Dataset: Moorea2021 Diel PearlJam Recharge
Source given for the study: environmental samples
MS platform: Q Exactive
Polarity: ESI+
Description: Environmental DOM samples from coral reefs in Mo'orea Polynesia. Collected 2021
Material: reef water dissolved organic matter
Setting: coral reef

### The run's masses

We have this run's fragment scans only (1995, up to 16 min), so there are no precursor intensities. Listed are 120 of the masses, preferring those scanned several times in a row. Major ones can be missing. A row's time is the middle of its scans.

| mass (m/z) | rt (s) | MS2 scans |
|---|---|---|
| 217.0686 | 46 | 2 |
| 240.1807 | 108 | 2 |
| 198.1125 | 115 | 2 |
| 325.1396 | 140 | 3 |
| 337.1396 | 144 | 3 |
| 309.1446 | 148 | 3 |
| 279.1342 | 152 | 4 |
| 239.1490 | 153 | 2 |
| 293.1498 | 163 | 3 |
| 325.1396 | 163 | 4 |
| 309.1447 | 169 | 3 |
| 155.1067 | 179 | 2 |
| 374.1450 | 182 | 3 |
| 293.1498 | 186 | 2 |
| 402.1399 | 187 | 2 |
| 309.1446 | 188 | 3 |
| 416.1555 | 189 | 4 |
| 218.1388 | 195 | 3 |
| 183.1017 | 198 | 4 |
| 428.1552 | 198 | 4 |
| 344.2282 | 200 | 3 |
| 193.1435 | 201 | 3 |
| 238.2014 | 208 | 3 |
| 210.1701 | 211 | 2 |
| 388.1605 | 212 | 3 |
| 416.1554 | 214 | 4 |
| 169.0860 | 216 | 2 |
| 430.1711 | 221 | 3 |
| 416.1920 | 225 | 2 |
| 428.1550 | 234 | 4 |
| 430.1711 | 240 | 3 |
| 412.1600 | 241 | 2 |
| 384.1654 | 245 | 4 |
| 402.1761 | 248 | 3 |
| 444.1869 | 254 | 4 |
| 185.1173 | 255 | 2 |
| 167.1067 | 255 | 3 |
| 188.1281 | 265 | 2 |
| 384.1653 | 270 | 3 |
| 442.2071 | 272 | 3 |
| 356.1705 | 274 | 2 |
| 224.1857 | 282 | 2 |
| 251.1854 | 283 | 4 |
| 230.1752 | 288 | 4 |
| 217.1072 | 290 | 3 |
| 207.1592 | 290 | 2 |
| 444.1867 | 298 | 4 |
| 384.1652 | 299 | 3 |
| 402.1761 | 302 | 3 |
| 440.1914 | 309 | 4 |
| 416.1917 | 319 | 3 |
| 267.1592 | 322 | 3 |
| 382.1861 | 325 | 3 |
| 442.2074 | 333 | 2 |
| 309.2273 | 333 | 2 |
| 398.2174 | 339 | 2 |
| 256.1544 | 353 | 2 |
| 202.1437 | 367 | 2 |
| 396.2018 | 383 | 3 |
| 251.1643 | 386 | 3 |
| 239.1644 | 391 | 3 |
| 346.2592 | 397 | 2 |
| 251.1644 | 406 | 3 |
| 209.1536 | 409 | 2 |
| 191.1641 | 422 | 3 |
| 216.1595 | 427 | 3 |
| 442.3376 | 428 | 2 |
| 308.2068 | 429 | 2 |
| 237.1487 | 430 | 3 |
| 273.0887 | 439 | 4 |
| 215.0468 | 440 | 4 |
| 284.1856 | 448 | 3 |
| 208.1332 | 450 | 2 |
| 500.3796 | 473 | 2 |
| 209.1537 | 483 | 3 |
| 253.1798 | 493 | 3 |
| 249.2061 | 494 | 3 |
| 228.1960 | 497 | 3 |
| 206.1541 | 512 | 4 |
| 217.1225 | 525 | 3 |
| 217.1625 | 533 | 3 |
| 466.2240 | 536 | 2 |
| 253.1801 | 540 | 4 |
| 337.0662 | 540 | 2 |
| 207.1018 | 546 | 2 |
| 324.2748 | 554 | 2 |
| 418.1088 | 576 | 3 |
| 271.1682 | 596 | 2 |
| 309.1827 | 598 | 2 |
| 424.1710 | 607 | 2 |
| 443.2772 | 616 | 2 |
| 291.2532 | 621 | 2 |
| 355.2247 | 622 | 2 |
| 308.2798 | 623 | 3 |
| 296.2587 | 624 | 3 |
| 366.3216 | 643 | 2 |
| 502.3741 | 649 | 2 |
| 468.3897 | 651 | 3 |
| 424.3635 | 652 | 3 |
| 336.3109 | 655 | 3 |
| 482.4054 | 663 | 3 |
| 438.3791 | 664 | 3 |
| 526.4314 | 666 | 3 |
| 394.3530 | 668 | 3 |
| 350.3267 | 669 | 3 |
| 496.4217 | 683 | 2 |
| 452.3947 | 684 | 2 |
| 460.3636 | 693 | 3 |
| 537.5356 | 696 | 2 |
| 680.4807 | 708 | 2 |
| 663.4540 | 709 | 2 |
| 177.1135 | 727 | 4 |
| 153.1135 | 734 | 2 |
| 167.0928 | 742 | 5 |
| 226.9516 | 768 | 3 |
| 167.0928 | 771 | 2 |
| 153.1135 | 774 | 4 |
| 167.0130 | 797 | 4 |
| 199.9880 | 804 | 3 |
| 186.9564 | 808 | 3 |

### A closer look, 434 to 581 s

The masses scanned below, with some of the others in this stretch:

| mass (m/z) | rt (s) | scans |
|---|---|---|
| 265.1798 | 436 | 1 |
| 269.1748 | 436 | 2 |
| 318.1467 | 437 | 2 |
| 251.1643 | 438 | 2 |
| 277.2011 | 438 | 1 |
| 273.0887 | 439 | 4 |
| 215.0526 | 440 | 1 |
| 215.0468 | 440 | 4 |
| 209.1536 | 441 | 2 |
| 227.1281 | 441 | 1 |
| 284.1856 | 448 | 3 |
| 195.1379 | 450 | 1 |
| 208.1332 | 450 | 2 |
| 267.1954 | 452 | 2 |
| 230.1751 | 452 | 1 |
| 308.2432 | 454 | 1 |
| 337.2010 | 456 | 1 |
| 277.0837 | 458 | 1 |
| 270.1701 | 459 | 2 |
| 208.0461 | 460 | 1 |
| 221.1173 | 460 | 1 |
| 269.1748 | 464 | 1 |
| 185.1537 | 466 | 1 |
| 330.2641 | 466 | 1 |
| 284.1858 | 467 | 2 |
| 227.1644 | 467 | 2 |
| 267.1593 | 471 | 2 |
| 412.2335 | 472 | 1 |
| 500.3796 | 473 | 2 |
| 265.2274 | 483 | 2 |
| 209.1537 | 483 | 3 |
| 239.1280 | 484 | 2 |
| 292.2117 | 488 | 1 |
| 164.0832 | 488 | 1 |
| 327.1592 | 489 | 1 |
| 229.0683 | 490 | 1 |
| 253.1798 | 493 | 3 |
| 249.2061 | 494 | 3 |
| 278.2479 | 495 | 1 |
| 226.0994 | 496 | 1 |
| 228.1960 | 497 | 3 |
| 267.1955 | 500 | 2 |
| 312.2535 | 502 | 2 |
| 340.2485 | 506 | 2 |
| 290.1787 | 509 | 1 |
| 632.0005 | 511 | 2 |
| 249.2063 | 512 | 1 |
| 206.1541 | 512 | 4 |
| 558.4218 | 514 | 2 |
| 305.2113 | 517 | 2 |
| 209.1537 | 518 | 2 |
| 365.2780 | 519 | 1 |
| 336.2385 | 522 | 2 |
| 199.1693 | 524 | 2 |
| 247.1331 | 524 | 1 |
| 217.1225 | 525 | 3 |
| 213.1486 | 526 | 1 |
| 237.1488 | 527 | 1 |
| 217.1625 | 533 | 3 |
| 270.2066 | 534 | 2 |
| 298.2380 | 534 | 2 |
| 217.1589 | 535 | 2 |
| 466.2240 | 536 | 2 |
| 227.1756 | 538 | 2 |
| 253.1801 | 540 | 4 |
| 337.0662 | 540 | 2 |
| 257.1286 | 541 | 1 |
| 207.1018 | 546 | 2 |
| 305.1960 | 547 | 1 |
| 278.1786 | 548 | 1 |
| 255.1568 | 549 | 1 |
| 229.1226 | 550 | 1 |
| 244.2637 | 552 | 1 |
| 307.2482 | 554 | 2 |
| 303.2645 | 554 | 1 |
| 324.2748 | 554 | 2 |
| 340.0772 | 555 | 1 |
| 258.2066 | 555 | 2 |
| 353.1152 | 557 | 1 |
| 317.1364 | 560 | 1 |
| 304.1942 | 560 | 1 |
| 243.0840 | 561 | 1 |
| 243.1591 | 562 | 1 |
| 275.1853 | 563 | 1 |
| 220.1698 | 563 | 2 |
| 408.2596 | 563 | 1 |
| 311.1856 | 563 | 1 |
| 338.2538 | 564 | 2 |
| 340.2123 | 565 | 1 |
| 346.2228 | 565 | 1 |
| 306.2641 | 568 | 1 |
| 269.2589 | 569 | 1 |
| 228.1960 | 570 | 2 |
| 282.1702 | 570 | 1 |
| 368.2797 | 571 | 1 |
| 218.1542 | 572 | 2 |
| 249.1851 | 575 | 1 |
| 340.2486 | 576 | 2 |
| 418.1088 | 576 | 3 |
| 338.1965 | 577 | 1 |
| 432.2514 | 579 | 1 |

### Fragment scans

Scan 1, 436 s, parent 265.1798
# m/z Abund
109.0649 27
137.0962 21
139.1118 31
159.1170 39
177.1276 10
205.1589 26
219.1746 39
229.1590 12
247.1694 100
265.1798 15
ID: Fragments: 247.1694 C16H23O2+, 219.1746 C15H23O+, 159.1170 C12H15+, 139.1118 C9H15O+. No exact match. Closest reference: Valerenic acid, CC(=CC1CCC(C)C2CCC(C)=C12)C(=O)O ([M+H]+ 235.1693), shifted by +30.0106 (+CH2O). Ion C16H25O3+, neutral C16H24O3. The formula is firmer than the structure.

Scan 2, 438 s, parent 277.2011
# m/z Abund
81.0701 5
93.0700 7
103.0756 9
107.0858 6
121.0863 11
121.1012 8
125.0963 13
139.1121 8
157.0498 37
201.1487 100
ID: C14H29O5+; most likely C14H28O5 as [M+H]+. No structure assigned.
Ranked candidates for C14H28O5 [M+H]+: 13% COCCOCCOC(=O)CCCCCCCCO (in silico); 87% not listed

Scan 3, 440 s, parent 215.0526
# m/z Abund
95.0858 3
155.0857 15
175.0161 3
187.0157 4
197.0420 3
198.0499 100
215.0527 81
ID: Ion formula probably C13H11OS+.
Ranked candidates for C13H10OS [M+H]+: 22% 9H-thioxanthene 10-oxide, O=S1c2ccccc2Cc2ccccc21; 4% 1-methyldibenzothiophene 5-oxide, Cc1cccc2c1-c1ccccc1S2=O; 74% not listed

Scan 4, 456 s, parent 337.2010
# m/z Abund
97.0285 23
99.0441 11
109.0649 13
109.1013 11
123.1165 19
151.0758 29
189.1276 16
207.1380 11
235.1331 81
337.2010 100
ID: The ion is C19H29O5+.

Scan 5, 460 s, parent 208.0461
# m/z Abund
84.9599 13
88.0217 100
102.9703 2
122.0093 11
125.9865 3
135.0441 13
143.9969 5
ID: C7H14NO2S2+; most likely C7H13NO2S2 as [M+H]+. No structure assigned.
Ranked candidates for C7H13NO2S2 [M+H]+: 28% methyl 3-(dimethylcarbamothioylsulfanyl)propanoate, COC(=O)CCSC(=S)N(C)C; 7% CC(CC(=O)O)SC(=S)N(C)C (in silico); 65% not listed

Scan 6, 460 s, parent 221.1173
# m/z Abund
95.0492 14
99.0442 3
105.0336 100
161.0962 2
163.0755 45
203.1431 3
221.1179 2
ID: Fragment formulas: 163.0755 C10H11O2+, 105.0336 C7H5O+. The ion is C13H17O3+.

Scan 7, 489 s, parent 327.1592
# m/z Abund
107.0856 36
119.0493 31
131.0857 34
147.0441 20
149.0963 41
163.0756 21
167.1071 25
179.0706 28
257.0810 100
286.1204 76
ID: Assigned ions: 257.0810 C15H13O4+, 149.0963 C10H13O+, 107.0856 C8H11+. The ion is C20H23O4+.

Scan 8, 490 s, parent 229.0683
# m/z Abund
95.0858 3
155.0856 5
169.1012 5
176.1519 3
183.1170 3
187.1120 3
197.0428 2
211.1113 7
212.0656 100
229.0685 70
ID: C14H13OS+; most likely C14H12OS as [M+H]+. No structure assigned.
Ranked candidates for C14H12OS [M+H]+: 17% 2,8-dimethyldibenzothiophene 5-oxide, Cc1ccc2c(c1)-c1cc(C)ccc1S2=O; 5% 2-methyl-9H-thioxanthene 10-oxide, Cc1ccc2c(c1)Cc1ccccc1S2=O; 3% 2-methylsulfinyl-9H-fluorene, CS(=O)c1ccc2c(c1)Cc1ccccc1-2; 3% 3,7-dimethyldibenzothiophene 5-oxide, Cc1ccc2c(c1)S(=O)c1cc(C)ccc1-2; 72% not listed

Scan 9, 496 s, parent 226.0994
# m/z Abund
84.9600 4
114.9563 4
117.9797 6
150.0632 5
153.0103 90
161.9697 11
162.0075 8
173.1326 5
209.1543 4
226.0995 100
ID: The ion is C12H17ClNO+. Class: Benzene and substituted derivatives.

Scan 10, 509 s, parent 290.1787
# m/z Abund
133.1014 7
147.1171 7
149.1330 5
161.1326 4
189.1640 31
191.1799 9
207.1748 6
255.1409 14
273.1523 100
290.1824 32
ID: C14H28NO3S+; most likely C14H24O3S as [M+NH4]+. No structure assigned.

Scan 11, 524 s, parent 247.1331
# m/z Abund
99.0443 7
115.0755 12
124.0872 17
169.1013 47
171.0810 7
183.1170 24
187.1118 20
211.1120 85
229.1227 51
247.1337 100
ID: Peaks explained: 229.1227 C15H17O2+, 211.1120 C15H15O+. The ion is C15H19O3+.

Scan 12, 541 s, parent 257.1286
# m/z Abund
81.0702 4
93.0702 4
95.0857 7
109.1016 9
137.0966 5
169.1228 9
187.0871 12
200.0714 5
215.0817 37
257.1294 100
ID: The ion is C15H17N2O2+.

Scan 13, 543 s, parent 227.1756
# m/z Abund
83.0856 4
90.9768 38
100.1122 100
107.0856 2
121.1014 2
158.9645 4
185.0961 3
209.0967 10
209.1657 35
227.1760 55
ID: Neutral losses: H2O to 209.1657. [M+H]+ of C12H22N2O2; best candidate, uncertain: 1,8-diazacyclotetradecane-2,7-dione, O=C1CCCCC(=O)NCCCCCCN1.
Ranked candidates for C12H22N2O2 [M+H]+: 64% 1,8-diazacyclotetradecane-2,7-dione, O=C1CCCCC(=O)NCCCCCCN1; 36% not listed

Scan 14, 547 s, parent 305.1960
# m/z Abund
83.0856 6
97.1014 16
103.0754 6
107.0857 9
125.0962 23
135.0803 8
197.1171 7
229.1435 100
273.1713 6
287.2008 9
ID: Peaks explained: 229.1435 C12H21O4+, 125.0962 C8H13O+, 107.0857 C8H11+, 97.1014 C7H13+. [M+H]+ of C15H28O6; a weak lead is bis(2-methoxyethyl) nonanedioate, COCCOC(=O)CCCCCCCC(=O)OCCOC or something close to it.
Ranked candidates for C15H28O6 [M+H]+: 27% bis(2-methoxyethyl) nonanedioate, COCCOC(=O)CCCCCCCC(=O)OCCOC; 4% COCCOCCOC(=O)CCCCCCCCC(=O)O (in silico); 69% not listed

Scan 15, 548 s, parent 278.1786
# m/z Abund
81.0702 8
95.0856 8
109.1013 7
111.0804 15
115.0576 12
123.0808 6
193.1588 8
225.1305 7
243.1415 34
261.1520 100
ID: C13H28NO3S+; most likely C13H24O3S as [M+NH4]+. No structure assigned.

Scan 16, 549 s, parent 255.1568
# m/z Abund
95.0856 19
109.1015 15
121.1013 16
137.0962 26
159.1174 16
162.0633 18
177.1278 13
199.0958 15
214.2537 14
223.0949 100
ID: Fragments: 159.1174 C12H15+, 137.0962 C9H13O+, 95.0856 C7H11+. Ion formula probably C14H23O4+.

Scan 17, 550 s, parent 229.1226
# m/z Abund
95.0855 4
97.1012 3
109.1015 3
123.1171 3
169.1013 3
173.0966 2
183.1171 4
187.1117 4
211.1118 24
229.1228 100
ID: The ion is C15H17O2+.

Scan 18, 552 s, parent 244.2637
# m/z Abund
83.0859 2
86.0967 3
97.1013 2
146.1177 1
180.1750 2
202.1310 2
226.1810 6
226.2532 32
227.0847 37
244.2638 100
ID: Neutral losses: H2O to 226.2532. Ion formula probably C15H34NO+. This spectrum alone may not be enough to confirm it.

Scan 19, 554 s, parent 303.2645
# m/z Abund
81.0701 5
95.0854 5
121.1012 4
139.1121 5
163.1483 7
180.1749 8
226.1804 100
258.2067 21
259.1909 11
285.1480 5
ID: Neutral losses: C2H7N to 258.2067. Ion formula probably C16H35N2O3+.

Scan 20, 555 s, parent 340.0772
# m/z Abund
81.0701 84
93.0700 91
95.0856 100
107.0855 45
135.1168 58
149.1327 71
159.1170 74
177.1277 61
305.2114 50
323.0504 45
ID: Neutral losses: NH3 to 323.0504. Small ions: 135.1168 C10H15+, 107.0855 C8H11+, 95.0856 C7H11+, 93.0700 C7H9+, 81.0701 C6H9+. Tentative formulas, best first: C16H19ClNO3S+ 0.43. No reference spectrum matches.

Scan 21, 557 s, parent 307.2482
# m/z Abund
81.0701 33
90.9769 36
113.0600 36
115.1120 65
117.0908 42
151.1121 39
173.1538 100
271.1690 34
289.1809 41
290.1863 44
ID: C16H35O5+; most likely C16H34O5 as [M+H]+. No structure assigned. This scan alone may not settle the call.
Ranked candidates for C16H34O5 [M+H]+: 8% CCCCOCC(C)OCC(C)OCC(C)OCC(C)O; 3% 2-[2-[2-(2-butoxypropoxy)propoxy]propoxy]propan-1-ol, CCCCOC(C)COC(C)COC(C)COC(C)CO; 89% not listed

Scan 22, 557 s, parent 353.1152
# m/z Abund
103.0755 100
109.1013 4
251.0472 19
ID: C17H22O6P+; most likely C17H21O6P as [M+H]+. No structure assigned. Class: Organic phosphoric acids and derivatives.
Ranked candidates for C17H21O6P [M+H]+: 18% COCCOCCOP(=O)(Oc1ccccc1)Oc1ccccc1 (in silico); 82% not listed

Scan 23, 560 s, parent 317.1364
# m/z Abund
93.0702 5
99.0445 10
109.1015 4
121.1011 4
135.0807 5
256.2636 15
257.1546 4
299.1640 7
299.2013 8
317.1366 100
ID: C16H22NaO5+; most likely C16H22O5 as [M+Na]+. No structure assigned.

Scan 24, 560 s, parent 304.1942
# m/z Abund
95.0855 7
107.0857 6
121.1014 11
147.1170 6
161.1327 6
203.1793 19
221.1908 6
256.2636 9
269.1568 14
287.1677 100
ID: C15H30NO3S+; most likely C15H26O3S as [M+NH4]+. No structure assigned.

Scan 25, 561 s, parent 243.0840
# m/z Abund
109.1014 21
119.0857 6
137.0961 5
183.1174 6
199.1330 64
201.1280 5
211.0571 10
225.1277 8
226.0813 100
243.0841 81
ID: C15H15OS+; most likely C15H14OS as [M+H]+. No structure assigned. This scan alone may not settle the call.
Ranked candidates for C15H14OS [M+H]+: 8% 9,9-dimethylthioxanthene 10-oxide, CC1(C)c2ccccc2S(=O)c2ccccc21; 6% 2,7-dimethyl-9H-thioxanthene 10-oxide, Cc1ccc2c(c1)Cc1cc(C)ccc1S2=O; 3% 2-ethyl-8-methyldibenzothiophene 5-oxide, CCc1ccc2c(c1)-c1cc(C)ccc1S2=O; 3% 1,2-dimethyl-9H-thioxanthene 10-oxide, Cc1ccc2c(c1C)Cc1ccccc1S2=O; 80% not listed

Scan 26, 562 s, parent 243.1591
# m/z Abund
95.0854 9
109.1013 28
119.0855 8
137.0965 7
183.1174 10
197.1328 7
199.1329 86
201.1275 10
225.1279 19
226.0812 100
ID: Ion formula probably C13H23O4+.

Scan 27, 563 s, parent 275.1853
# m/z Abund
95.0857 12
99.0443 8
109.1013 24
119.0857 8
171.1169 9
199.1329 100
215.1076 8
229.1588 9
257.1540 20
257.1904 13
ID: C14H27O5+; most likely C14H26O5 as [M+H]+. No structure assigned.

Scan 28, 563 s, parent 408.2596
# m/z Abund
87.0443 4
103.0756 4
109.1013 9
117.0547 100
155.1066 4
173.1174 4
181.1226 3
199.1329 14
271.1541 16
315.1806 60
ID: C19H38NO8+; most likely C19H34O8 as [M+NH4]+. No structure assigned.

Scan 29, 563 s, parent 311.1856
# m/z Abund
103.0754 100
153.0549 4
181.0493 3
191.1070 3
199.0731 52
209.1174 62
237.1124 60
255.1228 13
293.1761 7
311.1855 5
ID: Neutral losses: C4H8 to 255.1228. C17H27O5+; most likely C17H26O5 as [M+H]+. No structure assigned. This scan alone may not settle the call.

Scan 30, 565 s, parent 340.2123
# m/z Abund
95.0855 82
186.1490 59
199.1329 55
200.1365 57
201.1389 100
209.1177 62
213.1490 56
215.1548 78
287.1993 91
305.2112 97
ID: The ion is C18H30NO5+. Class: Benzene and substituted derivatives. This scan alone may not settle the call.

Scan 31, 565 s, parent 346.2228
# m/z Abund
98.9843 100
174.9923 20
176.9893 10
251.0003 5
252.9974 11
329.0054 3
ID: The ion is C17H32NO6+. This scan alone may not settle the call. Much of the strong signal is not assigned to this ion.

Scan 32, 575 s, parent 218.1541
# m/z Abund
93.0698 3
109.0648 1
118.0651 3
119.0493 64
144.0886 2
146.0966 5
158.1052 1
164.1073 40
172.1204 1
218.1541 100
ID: Fragments: 164.1073 C10H14NO+, 119.0493 C8H7O+. C14H20NO+; most likely C14H19NO as [M+H]+. No structure assigned. Class: Benzene and substituted derivatives.

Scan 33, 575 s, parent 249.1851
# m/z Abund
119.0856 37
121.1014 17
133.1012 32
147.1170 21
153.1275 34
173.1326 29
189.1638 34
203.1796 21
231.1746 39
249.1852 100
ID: The ion is C16H25O2+.

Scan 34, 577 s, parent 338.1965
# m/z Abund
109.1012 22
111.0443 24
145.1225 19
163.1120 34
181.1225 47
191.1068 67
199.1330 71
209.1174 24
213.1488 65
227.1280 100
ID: C18H28NO5+; most likely C18H24O5 as [M+NH4]+. No structure assigned.

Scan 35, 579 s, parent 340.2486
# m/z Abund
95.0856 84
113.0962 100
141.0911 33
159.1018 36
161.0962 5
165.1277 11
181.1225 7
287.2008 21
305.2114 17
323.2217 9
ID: Fragment formulas: 159.1018 C8H15O3+, 113.0962 C7H13O+, 95.0856 C7H11+. C19H34NO4+; most likely C19H30O4 as [M+NH4]+. No structure assigned.

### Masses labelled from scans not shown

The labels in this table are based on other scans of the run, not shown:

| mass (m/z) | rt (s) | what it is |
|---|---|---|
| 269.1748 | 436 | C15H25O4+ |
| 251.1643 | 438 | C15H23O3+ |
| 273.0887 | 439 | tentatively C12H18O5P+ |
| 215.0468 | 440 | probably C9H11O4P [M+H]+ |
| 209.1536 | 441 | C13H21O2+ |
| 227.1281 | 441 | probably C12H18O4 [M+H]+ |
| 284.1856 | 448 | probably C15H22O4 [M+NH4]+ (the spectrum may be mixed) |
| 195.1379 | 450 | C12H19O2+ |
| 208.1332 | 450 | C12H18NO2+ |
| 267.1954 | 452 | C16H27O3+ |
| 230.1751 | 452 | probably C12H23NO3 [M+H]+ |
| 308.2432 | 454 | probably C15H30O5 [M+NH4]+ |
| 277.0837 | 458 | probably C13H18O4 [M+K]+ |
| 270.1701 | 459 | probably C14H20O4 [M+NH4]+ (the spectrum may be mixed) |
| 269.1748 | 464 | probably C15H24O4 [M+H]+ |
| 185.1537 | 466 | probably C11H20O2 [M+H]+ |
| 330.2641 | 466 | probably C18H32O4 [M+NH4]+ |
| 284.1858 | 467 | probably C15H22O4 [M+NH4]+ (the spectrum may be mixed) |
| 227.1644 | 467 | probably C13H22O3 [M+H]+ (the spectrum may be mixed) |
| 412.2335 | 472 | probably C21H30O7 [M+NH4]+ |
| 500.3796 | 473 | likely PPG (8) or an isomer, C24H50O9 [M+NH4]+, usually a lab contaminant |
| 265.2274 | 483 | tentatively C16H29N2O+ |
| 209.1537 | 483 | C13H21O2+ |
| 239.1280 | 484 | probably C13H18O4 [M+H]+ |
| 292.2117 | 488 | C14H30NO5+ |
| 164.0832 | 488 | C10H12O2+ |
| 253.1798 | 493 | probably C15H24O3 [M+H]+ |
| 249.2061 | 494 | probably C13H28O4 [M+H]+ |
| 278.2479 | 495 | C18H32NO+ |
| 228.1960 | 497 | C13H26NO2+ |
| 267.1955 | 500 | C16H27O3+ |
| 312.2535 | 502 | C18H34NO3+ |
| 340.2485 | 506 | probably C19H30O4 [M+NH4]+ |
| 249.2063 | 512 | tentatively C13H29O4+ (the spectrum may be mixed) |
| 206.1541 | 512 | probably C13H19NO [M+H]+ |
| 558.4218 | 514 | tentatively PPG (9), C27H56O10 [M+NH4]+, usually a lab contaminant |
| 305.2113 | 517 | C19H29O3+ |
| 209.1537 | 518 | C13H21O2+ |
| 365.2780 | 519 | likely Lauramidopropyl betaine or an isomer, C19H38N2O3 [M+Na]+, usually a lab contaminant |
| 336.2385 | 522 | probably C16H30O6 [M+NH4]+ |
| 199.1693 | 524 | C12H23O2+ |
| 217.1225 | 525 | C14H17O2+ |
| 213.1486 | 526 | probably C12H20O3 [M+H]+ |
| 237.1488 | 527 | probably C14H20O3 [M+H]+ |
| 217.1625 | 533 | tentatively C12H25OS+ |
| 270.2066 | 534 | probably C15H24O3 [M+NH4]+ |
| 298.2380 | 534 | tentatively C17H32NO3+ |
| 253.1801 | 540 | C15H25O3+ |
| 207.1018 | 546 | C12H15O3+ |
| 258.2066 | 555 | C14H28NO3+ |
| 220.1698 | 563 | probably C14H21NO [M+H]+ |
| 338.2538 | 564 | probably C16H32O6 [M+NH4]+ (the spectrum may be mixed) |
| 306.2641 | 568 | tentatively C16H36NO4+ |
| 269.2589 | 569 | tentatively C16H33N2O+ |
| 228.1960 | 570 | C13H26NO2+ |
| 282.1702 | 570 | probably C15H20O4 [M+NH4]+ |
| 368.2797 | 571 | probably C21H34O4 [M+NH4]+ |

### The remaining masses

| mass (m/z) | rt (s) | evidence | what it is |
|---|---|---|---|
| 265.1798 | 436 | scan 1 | probably C16H24O3 [M+H]+ |
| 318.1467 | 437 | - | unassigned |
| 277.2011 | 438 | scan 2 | probably C14H28O5 [M+H]+ |
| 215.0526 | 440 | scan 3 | tentatively C13H11OS+ |
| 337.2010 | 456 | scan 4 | C19H29O5+ |
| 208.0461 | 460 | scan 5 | probably C7H13NO2S2 [M+H]+ |
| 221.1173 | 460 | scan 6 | C13H17O3+ |
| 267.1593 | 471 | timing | probably [M+H]+ of the molecule that gives 284.1858 (C15H22O4) |
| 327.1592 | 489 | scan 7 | C20H23O4+ |
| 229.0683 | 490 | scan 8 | probably C14H12OS [M+H]+ |
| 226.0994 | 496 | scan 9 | C12H17ClNO+ |
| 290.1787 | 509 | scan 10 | probably C14H24O3S [M+NH4]+ |
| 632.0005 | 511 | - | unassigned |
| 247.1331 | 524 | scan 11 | C15H19O3+ |
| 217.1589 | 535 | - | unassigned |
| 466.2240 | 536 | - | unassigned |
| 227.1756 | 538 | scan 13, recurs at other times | tentatively 1,8-diazacyclotetradecane-2,7-dione, C12H22N2O2 [M+H]+, usually a lab contaminant (perhaps background, or a peak's tail) |
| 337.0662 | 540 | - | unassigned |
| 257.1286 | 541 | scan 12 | C15H17N2O2+ |
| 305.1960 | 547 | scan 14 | tentatively bis(2-methoxyethyl) nonanedioate or an isomer, C15H28O6 [M+H]+ |
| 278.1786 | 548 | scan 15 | probably C13H24O3S [M+NH4]+ |
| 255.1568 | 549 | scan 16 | tentatively C14H23O4+ |
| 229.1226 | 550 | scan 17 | C15H17O2+ |
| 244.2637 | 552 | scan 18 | tentatively C15H34NO+ |
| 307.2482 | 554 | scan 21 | probably C16H34O5 [M+H]+ |
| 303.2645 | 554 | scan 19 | tentatively C16H35N2O3+ |
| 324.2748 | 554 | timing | probably [M+NH4]+ of the molecule that gives 307.2482 (C16H34O5) |
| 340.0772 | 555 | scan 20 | unassigned |
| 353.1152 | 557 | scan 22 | probably C17H21O6P [M+H]+ |
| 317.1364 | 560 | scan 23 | probably C16H22O5 [M+Na]+ |
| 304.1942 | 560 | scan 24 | probably C15H26O3S [M+NH4]+ |
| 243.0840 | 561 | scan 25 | probably C15H14OS [M+H]+ |
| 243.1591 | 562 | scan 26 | tentatively C13H23O4+ |
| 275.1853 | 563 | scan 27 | probably C14H26O5 [M+H]+ |
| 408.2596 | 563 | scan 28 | probably C19H34O8 [M+NH4]+ |
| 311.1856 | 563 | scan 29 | probably C17H26O5 [M+H]+ |
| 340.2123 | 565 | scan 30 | probably C18H30NO5+ |
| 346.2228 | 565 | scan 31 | probably C17H32NO6+ (the spectrum may be mixed) |
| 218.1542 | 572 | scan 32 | probably C14H19NO [M+H]+ |
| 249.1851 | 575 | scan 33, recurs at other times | C16H25O2+ (perhaps background, or a peak's tail) |
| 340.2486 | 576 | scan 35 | probably C19H30O4 [M+NH4]+ |
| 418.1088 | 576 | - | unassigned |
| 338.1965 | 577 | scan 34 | probably C18H24O5 [M+NH4]+ |
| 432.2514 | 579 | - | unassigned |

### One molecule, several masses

- At 467 s, 2 masses probably come from one molecule, C15H22O4: 284.1858 [M+NH4]+ and 267.1593 [M+H]+.
- At 554 s, 2 masses probably come from one molecule, C16H34O5: 307.2482 [M+H]+ and 324.2748 [M+NH4]+.